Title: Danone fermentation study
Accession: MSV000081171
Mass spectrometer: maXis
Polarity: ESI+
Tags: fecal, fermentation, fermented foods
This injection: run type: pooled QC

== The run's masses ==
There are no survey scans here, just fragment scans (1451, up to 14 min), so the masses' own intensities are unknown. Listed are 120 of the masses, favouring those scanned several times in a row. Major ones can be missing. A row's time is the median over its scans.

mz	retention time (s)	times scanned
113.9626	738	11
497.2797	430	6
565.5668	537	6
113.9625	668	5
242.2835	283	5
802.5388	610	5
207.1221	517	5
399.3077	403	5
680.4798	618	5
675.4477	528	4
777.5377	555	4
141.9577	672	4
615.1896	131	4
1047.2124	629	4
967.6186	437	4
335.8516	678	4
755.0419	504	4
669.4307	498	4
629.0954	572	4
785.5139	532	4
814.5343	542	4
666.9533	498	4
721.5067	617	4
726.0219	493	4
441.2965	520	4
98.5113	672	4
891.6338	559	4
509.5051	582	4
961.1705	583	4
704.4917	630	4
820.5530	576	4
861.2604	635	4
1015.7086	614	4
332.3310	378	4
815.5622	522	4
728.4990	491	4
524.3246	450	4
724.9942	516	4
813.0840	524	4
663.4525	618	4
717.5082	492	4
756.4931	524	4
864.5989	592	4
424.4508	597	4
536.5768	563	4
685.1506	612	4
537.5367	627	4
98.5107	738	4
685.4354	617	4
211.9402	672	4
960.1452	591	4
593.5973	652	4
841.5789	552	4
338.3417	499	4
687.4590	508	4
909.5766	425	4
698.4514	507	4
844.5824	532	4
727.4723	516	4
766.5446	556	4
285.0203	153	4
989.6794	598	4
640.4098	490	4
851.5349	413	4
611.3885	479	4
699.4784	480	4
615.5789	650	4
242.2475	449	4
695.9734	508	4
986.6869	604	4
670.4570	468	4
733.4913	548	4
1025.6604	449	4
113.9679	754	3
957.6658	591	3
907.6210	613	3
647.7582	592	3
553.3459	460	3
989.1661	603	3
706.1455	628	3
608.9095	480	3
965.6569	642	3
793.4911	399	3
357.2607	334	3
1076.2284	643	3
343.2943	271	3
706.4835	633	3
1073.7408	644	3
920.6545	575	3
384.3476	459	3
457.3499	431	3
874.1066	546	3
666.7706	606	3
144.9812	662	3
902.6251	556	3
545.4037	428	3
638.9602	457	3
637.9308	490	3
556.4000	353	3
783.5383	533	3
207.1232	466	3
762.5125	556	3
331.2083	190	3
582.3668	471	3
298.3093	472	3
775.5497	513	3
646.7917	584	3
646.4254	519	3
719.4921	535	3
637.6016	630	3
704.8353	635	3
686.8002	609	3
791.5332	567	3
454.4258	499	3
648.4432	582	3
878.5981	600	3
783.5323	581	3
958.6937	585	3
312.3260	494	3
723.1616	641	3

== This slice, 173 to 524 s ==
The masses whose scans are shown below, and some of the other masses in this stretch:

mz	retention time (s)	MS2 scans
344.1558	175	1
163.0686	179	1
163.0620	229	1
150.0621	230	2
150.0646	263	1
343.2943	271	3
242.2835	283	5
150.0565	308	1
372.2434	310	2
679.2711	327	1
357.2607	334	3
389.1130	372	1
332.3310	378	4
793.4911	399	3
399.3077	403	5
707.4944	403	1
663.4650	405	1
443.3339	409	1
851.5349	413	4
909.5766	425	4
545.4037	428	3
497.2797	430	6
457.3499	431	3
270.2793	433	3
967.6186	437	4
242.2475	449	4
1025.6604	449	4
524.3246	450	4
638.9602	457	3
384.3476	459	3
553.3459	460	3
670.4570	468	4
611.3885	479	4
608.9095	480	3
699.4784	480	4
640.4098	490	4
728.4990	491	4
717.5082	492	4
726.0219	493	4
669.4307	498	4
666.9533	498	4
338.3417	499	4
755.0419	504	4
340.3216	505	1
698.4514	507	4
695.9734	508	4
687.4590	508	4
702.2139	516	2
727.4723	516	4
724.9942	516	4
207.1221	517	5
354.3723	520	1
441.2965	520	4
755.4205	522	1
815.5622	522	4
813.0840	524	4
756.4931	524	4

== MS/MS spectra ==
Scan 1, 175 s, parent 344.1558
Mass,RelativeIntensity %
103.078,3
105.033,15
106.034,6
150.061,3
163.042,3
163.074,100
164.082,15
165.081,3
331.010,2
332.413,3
[M+H]+ of C20H22O5; a weak lead is Di(propylene glycol) dibenzoate, CC(COCC(C)OC(=O)c1ccccc1)OC(=O)c1ccccc1 or something close to it. The selected precursor is its M+1 isotope peak. (p = 0.64)

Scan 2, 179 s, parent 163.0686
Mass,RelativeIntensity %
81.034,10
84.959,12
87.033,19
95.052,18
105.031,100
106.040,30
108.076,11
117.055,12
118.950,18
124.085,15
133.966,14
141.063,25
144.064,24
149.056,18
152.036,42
Not annotated.

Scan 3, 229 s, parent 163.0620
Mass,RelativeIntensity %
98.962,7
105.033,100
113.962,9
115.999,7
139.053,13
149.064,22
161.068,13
Ranked ion formulas (unconfirmed): C7H7N4O+ 0.40.

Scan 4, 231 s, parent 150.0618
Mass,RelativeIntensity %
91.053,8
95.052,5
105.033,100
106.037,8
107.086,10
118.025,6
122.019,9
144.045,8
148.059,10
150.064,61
No annotation.

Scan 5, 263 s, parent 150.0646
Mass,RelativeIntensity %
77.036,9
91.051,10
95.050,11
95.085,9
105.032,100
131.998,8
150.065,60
By mass alone: 95.085 C7H11+.

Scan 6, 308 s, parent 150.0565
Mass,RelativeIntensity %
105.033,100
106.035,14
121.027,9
Best ion formula, uncertain: C8H8NO2+. (p = 0.63).
Peaks: 121.027 = C7H5O2+; 105.033 = C7H5O+

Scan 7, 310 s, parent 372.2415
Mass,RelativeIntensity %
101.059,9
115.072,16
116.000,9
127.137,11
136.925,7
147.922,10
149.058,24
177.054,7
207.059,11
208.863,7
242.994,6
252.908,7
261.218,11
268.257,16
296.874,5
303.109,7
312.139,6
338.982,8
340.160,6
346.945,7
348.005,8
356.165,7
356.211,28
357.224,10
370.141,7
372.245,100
Composition C25H30N3+; not identified further. This scan alone may not settle the call.

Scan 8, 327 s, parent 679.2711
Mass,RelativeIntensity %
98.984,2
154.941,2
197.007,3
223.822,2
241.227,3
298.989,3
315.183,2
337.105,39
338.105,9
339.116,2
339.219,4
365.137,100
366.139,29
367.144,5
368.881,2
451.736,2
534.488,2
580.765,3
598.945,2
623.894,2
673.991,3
Ranked ion formulas (unconfirmed): C32H43N2O14+ 0.12.

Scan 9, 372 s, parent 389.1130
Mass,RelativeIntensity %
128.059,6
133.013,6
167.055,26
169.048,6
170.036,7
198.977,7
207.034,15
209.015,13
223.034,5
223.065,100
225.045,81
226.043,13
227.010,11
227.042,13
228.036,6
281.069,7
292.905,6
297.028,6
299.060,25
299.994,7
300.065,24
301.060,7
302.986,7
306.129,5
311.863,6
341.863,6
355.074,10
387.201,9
Reads as siloxane background ion. (p = 0.57)

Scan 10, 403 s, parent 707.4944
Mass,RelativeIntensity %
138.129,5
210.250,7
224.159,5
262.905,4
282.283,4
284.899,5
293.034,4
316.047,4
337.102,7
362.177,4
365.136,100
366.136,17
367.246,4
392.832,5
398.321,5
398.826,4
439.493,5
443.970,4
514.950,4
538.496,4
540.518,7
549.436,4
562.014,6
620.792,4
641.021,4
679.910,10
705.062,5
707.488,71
Best ion formula, uncertain: C35H72NaO12+. This ion alone may not settle the call.

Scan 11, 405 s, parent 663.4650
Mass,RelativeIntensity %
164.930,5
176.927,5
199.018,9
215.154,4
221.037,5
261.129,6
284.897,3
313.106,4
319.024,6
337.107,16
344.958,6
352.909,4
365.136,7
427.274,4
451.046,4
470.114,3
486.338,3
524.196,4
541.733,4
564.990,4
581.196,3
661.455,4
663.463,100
Composition C33H68NaO11+; not identified further. This ion alone may not settle the call.

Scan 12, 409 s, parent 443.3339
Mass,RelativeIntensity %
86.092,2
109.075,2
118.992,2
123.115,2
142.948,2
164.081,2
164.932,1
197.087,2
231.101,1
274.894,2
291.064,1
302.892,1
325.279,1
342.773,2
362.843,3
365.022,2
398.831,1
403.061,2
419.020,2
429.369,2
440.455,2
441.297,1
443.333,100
Composition C23H48NaO6+; not identified further. This ion alone may not settle the call.

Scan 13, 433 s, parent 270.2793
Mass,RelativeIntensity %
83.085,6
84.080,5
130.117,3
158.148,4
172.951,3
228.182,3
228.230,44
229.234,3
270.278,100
Composition C17H36NO+; not identified further. This scan alone may not settle the call.

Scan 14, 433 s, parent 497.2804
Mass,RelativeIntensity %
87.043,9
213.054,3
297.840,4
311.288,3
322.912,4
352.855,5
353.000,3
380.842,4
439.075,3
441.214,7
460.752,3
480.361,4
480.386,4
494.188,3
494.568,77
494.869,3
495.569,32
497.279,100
Best ion formula, uncertain: C28H43NaO4P+. This ion alone may not settle the call.

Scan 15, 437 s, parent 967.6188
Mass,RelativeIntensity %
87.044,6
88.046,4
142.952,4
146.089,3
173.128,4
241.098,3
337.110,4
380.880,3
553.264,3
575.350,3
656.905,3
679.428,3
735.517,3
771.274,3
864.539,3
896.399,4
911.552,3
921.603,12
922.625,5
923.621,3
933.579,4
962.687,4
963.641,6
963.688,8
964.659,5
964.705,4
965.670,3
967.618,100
Mass differences fit C4H8 to 911.552. By mass alone: 87.044 C4H7O2+.

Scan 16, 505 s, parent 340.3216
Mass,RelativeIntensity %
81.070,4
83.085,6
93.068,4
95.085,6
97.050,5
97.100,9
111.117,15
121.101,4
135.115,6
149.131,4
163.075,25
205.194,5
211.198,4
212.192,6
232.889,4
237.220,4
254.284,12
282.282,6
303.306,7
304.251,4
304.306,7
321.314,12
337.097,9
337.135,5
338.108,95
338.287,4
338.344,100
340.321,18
By mass alone: 111.117 C8H15+, 95.085 C7H11+, 83.085 C6H11+.

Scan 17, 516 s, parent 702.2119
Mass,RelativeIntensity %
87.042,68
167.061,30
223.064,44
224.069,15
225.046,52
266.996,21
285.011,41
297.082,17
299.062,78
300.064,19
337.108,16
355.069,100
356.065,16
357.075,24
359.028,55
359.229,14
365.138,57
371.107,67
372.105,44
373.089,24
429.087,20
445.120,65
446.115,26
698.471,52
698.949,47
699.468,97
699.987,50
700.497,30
Reads as siloxane background ion. This scan alone may not settle the call. (p = 0.93)

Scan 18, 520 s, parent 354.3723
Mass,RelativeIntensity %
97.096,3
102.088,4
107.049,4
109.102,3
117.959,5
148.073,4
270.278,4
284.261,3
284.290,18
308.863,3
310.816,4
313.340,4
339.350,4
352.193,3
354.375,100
Best ion formula, uncertain: C23H48NO+. This scan alone may not settle the call.

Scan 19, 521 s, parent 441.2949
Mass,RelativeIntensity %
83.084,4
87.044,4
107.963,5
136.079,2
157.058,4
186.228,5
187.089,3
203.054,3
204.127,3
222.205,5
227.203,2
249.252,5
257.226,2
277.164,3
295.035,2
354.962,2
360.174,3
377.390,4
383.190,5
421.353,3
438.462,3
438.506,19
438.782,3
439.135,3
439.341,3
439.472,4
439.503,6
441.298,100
Best ion formula, uncertain: C26H42NaO4+. This scan alone may not settle the call.

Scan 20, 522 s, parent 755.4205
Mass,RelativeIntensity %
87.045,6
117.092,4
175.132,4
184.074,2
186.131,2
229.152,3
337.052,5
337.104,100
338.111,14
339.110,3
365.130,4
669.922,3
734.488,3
Best ion formula, uncertain: C39H63O14+. This scan alone may not settle the call.

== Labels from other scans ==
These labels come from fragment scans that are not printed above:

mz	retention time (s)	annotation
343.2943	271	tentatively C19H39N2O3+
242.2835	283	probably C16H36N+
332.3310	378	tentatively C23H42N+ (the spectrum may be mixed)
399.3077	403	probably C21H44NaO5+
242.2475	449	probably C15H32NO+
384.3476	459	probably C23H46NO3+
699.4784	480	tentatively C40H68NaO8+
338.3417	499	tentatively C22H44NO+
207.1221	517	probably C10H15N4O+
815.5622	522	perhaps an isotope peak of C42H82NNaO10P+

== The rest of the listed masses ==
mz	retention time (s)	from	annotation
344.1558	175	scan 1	perhaps an isotope peak of C20H23O5+
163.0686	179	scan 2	unlabelled
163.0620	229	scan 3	unlabelled
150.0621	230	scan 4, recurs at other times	unlabelled (perhaps background, or a peak's tail)
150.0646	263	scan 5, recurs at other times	unlabelled (perhaps background, or a peak's tail)
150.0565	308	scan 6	tentatively C8H8NO2+
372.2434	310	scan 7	probably C25H30N3+
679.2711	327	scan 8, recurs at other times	unlabelled (perhaps background, or a peak's tail)
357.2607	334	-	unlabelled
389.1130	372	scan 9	probably a siloxane background ion
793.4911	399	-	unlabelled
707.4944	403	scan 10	tentatively C35H72NaO12+
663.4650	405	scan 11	probably C33H68NaO11+
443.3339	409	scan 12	probably C23H48NaO6+
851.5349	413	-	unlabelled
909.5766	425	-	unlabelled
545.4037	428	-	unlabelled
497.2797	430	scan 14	tentatively C28H43NaO4P+
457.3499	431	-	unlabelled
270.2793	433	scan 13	probably C17H36NO+
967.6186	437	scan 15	unlabelled
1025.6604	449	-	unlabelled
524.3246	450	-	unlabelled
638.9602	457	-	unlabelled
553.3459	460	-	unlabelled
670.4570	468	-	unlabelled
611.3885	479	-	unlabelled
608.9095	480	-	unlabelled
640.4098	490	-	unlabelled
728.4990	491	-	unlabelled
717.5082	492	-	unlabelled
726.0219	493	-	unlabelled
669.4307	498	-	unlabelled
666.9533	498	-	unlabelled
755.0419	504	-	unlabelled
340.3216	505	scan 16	unlabelled
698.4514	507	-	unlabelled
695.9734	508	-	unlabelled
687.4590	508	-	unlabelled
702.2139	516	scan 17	probably a siloxane background ion
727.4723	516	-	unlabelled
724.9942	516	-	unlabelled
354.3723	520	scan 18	tentatively C23H48NO+
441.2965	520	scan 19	tentatively C26H42NaO4+
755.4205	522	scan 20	tentatively C39H63O14+
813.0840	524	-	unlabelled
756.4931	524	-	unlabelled